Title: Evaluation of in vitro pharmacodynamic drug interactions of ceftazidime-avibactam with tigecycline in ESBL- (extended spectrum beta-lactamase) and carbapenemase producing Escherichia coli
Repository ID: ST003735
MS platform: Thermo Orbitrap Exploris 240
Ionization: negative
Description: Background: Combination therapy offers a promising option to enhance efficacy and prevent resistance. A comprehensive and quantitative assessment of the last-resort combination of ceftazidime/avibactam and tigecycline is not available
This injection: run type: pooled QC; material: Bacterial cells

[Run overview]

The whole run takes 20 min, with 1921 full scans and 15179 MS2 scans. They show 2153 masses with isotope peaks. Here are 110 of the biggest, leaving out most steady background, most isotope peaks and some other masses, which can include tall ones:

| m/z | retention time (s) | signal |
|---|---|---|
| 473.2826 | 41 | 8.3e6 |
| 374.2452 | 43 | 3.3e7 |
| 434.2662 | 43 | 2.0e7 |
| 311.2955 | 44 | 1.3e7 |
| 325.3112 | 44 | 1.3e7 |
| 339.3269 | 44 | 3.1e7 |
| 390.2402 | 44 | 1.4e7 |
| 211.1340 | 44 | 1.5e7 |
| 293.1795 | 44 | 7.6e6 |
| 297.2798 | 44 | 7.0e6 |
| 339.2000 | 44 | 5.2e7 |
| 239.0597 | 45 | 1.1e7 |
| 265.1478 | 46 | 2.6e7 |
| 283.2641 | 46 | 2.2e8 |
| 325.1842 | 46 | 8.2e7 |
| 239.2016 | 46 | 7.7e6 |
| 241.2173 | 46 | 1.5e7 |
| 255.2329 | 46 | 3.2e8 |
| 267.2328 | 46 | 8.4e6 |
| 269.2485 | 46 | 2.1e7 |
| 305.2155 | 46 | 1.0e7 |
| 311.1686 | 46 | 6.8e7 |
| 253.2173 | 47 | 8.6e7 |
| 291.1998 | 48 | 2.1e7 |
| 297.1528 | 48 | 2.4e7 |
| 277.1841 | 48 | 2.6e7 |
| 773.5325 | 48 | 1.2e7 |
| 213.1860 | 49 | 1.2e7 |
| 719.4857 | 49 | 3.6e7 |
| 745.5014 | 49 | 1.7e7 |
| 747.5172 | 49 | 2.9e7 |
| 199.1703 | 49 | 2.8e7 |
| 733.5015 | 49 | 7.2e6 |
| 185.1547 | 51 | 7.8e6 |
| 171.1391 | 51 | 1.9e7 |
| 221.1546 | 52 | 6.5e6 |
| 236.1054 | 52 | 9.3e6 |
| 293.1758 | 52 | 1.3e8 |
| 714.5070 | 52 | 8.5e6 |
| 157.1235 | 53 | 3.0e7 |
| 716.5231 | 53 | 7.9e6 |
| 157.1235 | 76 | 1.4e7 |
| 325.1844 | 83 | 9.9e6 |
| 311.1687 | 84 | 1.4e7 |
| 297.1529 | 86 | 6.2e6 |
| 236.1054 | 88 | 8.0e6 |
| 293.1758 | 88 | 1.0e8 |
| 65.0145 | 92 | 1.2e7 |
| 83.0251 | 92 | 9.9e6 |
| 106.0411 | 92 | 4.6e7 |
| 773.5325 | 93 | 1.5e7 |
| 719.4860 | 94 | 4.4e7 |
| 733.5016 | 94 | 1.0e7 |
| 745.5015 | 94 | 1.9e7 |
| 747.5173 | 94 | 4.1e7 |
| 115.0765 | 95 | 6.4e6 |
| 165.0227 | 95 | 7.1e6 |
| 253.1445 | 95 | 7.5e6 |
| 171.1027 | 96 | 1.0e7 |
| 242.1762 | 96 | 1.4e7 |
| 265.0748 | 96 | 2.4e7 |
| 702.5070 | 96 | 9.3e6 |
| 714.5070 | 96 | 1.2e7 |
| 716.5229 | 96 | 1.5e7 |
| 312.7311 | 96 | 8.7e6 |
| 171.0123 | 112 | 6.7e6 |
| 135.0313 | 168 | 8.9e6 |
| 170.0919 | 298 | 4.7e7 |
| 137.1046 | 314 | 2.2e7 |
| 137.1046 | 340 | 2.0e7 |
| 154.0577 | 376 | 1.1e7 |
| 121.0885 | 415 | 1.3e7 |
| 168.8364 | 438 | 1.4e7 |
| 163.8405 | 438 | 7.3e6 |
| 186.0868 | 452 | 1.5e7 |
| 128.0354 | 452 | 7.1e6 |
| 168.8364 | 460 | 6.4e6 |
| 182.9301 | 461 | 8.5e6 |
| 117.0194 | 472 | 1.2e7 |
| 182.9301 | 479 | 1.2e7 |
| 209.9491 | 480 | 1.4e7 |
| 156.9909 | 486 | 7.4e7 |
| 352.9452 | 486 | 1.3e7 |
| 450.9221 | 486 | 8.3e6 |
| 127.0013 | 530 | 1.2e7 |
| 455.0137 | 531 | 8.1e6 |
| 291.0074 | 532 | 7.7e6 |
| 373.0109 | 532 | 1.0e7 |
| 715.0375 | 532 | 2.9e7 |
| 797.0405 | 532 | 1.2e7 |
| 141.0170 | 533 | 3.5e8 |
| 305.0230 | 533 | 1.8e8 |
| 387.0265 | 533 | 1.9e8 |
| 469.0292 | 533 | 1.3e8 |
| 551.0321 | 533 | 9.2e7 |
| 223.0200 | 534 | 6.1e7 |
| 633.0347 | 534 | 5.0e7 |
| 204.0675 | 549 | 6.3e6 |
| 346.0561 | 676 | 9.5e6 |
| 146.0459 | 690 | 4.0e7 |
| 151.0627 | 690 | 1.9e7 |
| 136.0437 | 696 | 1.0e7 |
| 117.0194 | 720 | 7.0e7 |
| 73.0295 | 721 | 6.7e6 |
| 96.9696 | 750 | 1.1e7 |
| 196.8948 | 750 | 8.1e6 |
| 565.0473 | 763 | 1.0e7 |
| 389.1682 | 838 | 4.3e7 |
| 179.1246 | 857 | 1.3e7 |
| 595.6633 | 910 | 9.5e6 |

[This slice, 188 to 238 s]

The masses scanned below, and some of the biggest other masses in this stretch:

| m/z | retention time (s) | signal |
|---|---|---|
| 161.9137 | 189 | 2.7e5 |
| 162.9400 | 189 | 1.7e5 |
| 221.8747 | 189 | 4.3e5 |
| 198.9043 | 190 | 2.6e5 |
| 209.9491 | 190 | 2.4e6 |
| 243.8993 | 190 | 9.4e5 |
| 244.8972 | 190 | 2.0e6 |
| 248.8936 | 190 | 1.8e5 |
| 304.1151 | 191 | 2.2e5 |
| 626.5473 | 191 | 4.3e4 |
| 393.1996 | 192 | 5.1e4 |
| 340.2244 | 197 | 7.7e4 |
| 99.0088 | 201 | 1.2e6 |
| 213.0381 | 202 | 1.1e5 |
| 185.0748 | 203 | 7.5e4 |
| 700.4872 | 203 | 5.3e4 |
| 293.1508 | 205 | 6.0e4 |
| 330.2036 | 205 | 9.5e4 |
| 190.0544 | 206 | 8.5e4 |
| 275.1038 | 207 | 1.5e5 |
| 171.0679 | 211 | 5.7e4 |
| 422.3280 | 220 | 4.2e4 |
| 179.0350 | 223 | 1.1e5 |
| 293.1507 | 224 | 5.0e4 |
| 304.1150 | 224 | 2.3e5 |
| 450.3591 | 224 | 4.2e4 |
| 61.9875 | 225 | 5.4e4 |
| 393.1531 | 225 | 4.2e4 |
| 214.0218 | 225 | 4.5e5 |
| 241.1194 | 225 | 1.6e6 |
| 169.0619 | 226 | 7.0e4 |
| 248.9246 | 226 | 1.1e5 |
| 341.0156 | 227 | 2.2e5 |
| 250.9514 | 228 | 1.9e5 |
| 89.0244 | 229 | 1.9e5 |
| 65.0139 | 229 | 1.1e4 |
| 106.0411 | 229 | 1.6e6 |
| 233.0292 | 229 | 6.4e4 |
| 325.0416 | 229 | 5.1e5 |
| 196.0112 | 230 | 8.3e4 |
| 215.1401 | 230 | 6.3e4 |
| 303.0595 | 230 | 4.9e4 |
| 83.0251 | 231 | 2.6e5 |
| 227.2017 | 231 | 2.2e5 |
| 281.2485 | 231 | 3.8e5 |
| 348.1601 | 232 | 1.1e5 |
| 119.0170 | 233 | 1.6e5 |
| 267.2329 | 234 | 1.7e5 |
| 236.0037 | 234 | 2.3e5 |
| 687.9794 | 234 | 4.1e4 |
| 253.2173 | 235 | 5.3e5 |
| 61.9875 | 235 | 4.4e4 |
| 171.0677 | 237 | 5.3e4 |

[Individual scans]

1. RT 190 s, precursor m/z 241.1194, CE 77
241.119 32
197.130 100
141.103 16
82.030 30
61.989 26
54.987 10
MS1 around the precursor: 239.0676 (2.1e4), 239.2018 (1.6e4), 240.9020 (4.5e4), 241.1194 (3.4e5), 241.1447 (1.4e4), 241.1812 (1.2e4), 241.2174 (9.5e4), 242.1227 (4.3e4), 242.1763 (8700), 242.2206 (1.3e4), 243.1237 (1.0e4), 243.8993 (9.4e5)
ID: Ion formula C11H17N2O4-; adduct and structure open. Estimated probability 0.99. Class: Carboxylic acids and derivatives.
Fragment ions:
82.030 = C4H4NO-
141.103 = C7H13N2O-
197.130 = C10H17N2O2- (loss of CO2)
241.119 = C11H17N2O4- (precursor)

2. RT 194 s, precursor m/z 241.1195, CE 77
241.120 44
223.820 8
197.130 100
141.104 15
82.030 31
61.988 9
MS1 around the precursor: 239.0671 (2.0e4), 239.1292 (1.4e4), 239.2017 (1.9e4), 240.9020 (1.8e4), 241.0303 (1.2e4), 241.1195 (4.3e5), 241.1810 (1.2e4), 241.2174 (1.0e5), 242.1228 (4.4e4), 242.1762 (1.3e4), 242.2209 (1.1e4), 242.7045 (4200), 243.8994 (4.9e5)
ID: Likely formula C11H18N2O4 ([M-H]-, ion C11H17N2O4-). Estimated probability 0.98. Class: Carboxylic acids and derivatives.
Candidates for C11H18N2O4 [M-H]-, with the chance of each:
Pyroglutamylleucine, CC(C)CC(NC(=O)C1CCC(=O)N1)C(=O)O 13%
PyroglutamylIsoleucine, CCC(C)C(NC(=O)C1CCC(=O)N1)C(=O)O 10%
not listed 77%
Fragment ions:
82.030 = C4H4NO-
141.104 = C7H13N2O-
197.130 = C10H17N2O2- (loss of CO2)
241.120 = C11H17N2O4- (precursor)

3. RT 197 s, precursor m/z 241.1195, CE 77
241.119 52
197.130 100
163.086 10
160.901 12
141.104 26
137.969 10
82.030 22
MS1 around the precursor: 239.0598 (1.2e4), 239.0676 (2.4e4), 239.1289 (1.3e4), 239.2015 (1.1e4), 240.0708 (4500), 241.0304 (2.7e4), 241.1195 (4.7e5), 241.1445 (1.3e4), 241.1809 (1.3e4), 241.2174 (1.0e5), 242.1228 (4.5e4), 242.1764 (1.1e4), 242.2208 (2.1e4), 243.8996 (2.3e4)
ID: Likely formula C11H18N2O4 ([M-H]-, ion C11H17N2O4-). Estimated probability 0.96. Class: Carboxylic acids and derivatives.
Candidates for C11H18N2O4 [M-H]-, with the chance of each:
Pyroglutamylleucine, CC(C)CC(NC(=O)C1CCC(=O)N1)C(=O)O 41%
PyroglutamylIsoleucine, CCC(C)C(NC(=O)C1CCC(=O)N1)C(=O)O 28%
2-[(5-oxopyrrolidine-2-carbonyl)amino]hexanoic acid, CCCCC(NC(=O)C1CCC(=O)N1)C(=O)O 5%
not listed 26%
Fragment ions:
82.030 = C4H4NO-
141.104 = C7H13N2O-
197.130 = C10H17N2O2- (loss of CO2)
241.119 = C11H17N2O4- (precursor)

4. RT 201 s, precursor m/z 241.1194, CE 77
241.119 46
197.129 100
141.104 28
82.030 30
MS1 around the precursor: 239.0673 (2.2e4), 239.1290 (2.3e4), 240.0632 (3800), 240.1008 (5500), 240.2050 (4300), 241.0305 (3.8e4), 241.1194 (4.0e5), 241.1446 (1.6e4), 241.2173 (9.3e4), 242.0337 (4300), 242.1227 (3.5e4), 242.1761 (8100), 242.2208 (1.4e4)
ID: Likely formula C11H18N2O4 ([M-H]-, ion C11H17N2O4-). Estimated probability 0.98. Class: Carboxylic acids and derivatives.
Candidates for C11H18N2O4 [M-H]-, with the chance of each:
Pyroglutamylleucine, CC(C)CC(NC(=O)C1CCC(=O)N1)C(=O)O 41%
PyroglutamylIsoleucine, CCC(C)C(NC(=O)C1CCC(=O)N1)C(=O)O 28%
2-[(5-oxopyrrolidine-2-carbonyl)amino]hexanoic acid, CCCCC(NC(=O)C1CCC(=O)N1)C(=O)O 5%
not listed 26%
Fragment ions:
82.030 = C4H4NO-
141.104 = C7H13N2O-
197.129 = C10H17N2O2- (loss of CO2)
241.119 = C11H17N2O4- (precursor)

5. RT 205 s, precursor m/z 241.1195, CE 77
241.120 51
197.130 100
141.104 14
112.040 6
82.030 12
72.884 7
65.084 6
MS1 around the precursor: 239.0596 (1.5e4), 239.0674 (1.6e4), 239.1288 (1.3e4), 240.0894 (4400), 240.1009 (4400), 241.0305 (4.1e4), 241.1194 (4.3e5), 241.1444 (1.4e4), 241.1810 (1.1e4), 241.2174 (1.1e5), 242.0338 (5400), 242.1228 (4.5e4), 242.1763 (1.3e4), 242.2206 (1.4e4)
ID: Likely formula C11H18N2O4 ([M-H]-, ion C11H17N2O4-). Estimated probability 0.98. Class: Carboxylic acids and derivatives.
Candidates for C11H18N2O4 [M-H]-, with the chance of each:
Pyroglutamylleucine, CC(C)CC(NC(=O)C1CCC(=O)N1)C(=O)O 41%
PyroglutamylIsoleucine, CCC(C)C(NC(=O)C1CCC(=O)N1)C(=O)O 28%
2-[(5-oxopyrrolidine-2-carbonyl)amino]hexanoic acid, CCCCC(NC(=O)C1CCC(=O)N1)C(=O)O 5%
not listed 26%
Fragment ions:
82.030 = C4H4NO-
112.040 = C5H6NO2-
141.104 = C7H13N2O-
197.130 = C10H17N2O2- (loss of CO2)
241.120 = C11H17N2O4- (precursor)

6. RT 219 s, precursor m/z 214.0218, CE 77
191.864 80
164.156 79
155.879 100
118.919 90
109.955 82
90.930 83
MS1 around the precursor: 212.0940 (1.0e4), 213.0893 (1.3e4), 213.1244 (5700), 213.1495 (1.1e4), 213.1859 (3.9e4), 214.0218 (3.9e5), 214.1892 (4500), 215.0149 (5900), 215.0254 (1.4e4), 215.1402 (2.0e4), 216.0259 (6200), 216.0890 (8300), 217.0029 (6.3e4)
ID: Likely inorganic or metal-containing ion. Estimated probability 0.65.

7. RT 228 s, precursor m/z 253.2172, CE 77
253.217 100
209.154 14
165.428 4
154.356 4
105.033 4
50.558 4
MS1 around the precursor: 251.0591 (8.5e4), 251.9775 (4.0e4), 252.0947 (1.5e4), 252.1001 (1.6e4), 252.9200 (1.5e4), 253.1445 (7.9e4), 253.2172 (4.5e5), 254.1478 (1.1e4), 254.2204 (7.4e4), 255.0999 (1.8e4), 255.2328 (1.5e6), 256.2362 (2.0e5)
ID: Ion formula C16H29O2-; adduct and structure open. This scan alone may not settle the call.

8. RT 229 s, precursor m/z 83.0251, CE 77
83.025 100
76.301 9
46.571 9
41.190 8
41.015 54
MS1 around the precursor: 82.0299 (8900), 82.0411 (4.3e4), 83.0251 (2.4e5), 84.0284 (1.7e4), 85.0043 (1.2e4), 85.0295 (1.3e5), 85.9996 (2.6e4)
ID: Ion formula C3H3N2O-; adduct and structure open. This scan alone may not settle the call. Estimated probability 0.98.
Candidates for C3H4N2O [M-H]-, with the chance of each:
1,3-Dihydroimidazol-2-one, O=c1[nH]cc[nH]1 26%
4H-1,3-oxazol-5-imine, N=C1CN=CO1 6%
Cyanoacetamide, N#CCC(N)=O 5%
not listed 63%

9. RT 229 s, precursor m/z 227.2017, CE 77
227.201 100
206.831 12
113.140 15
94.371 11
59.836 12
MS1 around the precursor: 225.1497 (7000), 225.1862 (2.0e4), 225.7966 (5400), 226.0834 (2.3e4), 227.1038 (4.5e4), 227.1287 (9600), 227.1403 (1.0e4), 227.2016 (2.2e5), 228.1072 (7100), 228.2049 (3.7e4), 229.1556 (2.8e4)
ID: Ion formula C14H27O2-; adduct and structure open. This scan alone may not settle the call.

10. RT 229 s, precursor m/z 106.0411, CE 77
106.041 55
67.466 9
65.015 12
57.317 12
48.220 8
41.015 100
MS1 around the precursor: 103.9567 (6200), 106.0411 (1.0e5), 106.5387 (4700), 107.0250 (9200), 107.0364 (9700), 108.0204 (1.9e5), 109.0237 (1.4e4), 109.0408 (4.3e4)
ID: Likely formula C5H5N3 ([M-H]-, ion C5H4N3-). Estimated probability 0.90.
Candidates for C5H5N3 [M-H]-, with the chance of each:
5-ethynyl-1H-imidazol-2-amine, C#Cc1cnc(N)[nH]1 11%
CC(CC#N)=NC#N (in silico) 4%
not listed 85%
Fragment ions:
65.015 = C3HN2- (loss of C2H3N)
106.041 = C5H4N3- (precursor)

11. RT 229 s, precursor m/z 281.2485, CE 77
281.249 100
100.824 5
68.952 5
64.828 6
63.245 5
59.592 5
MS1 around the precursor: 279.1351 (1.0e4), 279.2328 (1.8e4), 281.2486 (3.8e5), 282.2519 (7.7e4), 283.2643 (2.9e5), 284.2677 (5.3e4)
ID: Ion formula C18H33O2-; adduct and structure open. This scan alone may not settle the call.

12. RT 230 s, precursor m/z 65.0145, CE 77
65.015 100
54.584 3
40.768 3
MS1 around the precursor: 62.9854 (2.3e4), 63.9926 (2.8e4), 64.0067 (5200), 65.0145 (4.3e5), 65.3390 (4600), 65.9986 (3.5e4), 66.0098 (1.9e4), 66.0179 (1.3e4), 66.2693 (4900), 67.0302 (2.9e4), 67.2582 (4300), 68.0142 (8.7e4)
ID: Ion formula probably C3HN2-. This scan alone may not settle the call.

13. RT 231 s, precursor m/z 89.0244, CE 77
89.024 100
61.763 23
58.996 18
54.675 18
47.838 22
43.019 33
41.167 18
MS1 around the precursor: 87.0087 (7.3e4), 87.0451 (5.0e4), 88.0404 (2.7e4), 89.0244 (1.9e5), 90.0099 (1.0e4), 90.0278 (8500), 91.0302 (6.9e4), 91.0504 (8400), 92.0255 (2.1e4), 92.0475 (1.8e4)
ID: Ion formula C3H5O3-; adduct and structure open. This scan alone may not settle the call.

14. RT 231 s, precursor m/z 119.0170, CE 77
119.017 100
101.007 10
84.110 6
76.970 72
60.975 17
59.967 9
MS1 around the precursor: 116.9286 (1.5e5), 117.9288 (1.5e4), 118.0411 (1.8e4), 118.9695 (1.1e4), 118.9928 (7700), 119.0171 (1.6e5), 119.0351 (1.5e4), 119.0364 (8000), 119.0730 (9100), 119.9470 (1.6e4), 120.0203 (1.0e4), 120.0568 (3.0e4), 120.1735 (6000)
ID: Ion formula probably C4H7O2S-. Estimated probability 0.51. Class: Sulfonyls.
Fragment ions:
60.975 = CHOS- (loss of C3H6O)
76.970 = CHO2S- (loss of C3H6)
101.007 = C4H5OS- (loss of H2O)
119.017 = C4H7O2S- (precursor)

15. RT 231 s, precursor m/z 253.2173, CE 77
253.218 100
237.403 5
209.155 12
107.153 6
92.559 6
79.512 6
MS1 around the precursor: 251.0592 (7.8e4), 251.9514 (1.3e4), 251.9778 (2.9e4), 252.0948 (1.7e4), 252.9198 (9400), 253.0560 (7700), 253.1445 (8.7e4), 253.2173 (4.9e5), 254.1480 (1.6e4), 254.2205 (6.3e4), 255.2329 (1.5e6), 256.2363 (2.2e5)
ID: Ion formula C16H29O2-; adduct and structure open. This scan alone may not settle the call.

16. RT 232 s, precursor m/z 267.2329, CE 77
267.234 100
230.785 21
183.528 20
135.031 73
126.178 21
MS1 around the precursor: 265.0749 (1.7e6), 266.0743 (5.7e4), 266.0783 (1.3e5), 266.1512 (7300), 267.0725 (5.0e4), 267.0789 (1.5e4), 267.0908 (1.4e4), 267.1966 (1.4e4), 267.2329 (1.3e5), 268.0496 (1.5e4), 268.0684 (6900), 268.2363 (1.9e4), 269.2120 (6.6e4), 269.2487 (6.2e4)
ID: Ion formula C17H31O2-; adduct and structure open. This scan alone may not settle the call. Much of the strong signal is not assigned to this ion.

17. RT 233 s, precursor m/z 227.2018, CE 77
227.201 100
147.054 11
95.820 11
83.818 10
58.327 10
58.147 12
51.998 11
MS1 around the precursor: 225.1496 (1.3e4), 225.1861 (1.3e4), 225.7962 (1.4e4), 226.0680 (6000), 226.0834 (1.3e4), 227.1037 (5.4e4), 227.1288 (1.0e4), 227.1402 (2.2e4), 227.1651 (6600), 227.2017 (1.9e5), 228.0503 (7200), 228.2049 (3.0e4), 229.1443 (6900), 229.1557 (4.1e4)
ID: Ion formula C14H27O2-; adduct and structure open. This scan alone may not settle the call.

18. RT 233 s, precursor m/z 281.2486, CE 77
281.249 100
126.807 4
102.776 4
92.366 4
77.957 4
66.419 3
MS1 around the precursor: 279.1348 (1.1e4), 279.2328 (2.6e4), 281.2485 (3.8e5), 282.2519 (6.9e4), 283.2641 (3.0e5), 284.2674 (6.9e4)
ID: Ion formula probably C18H33O2-. This scan alone may not settle the call.

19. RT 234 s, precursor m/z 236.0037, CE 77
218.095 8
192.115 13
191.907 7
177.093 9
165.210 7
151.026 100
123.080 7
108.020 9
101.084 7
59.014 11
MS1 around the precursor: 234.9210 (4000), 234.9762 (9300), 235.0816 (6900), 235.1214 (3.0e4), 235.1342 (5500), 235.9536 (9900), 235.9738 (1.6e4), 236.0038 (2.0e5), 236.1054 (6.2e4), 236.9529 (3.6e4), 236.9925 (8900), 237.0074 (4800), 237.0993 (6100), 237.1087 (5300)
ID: No formula scored well. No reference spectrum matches.

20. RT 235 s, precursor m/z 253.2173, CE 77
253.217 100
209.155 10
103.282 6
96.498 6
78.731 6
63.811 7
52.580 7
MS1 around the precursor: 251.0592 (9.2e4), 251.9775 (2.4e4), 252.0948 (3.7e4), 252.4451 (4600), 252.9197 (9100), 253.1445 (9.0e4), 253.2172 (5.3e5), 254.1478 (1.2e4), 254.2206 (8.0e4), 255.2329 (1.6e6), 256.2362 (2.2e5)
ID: Ion formula C16H29O2-; adduct and structure open. This scan alone may not settle the call.

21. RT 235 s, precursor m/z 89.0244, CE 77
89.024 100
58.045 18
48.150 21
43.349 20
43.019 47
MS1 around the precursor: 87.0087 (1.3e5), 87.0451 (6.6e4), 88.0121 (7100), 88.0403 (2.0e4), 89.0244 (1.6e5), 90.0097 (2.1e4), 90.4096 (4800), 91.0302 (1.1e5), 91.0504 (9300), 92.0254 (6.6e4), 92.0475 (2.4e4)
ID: Ion formula C3H5O3-; adduct and structure open. This scan alone may not settle the call.

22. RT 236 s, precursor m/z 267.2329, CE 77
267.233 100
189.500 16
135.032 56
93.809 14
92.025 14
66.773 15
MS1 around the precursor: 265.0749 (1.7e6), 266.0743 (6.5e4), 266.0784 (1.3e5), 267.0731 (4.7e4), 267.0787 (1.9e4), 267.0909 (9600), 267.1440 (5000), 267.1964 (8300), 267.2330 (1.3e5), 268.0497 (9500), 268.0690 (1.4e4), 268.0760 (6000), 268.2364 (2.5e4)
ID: Ion formula C17H31O2-; adduct and structure open. This scan alone may not settle the call. Much of the strong signal is not assigned to this ion.

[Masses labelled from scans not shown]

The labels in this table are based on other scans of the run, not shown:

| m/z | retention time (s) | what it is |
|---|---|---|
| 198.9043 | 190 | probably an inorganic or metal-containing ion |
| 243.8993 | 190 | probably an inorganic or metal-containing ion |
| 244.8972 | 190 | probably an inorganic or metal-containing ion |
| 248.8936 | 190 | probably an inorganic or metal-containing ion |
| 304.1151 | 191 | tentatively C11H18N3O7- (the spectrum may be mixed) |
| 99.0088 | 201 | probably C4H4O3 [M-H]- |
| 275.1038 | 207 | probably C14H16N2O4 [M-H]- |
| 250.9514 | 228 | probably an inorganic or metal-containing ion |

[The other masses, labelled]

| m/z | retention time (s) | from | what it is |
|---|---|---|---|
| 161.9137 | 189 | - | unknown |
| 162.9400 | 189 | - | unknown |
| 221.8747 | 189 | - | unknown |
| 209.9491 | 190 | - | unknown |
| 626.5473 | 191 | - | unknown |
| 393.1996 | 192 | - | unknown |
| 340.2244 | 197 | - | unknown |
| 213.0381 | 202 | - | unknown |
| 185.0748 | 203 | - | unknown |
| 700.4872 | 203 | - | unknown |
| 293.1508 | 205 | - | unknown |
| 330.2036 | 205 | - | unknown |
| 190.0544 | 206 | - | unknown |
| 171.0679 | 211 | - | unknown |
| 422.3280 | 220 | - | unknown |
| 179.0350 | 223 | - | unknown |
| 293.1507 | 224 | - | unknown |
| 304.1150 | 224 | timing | probably [M+NO3]- of the molecule that gives 241.1194 (C11H18N2O4) |
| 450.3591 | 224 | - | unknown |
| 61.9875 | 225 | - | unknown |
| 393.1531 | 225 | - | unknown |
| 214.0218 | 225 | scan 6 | probably an inorganic or metal-containing ion |
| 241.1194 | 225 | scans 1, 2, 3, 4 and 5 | probably C11H18N2O4 [M-H]- |
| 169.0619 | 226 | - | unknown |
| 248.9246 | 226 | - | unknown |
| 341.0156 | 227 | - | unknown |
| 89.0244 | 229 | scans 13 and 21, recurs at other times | probably C3H5O3- (perhaps background, or a peak's tail) |
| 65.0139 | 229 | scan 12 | tentatively C3HN2- |
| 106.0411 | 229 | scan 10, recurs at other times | probably C5H5N3 [M-H]- (perhaps background, or a peak's tail) |
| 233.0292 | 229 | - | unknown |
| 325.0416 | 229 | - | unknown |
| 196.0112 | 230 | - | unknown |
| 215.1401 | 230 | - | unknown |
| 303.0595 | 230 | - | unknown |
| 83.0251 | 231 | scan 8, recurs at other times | probably C3H3N2O- (perhaps background, or a peak's tail) |
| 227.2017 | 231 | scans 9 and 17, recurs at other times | probably C14H27O2- (perhaps background, or a peak's tail) |
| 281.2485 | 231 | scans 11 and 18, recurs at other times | probably C18H33O2- (perhaps background, or a peak's tail) |
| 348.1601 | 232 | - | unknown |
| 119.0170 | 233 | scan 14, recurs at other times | tentatively C4H7O2S- (perhaps background, or a peak's tail) |
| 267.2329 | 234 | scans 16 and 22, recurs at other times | probably C17H31O2- (the spectrum may be mixed) (perhaps background, or a peak's tail) |
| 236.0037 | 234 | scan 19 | unknown |
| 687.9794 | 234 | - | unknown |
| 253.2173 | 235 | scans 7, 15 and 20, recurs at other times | probably C16H29O2- (perhaps background, or a peak's tail) |
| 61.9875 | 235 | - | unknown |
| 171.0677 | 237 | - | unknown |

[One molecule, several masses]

- At 225 s, 2 masses probably come from one molecule, C11H18N2O4: 241.1194 [M-H]- and 304.1150 [M+NO3]-.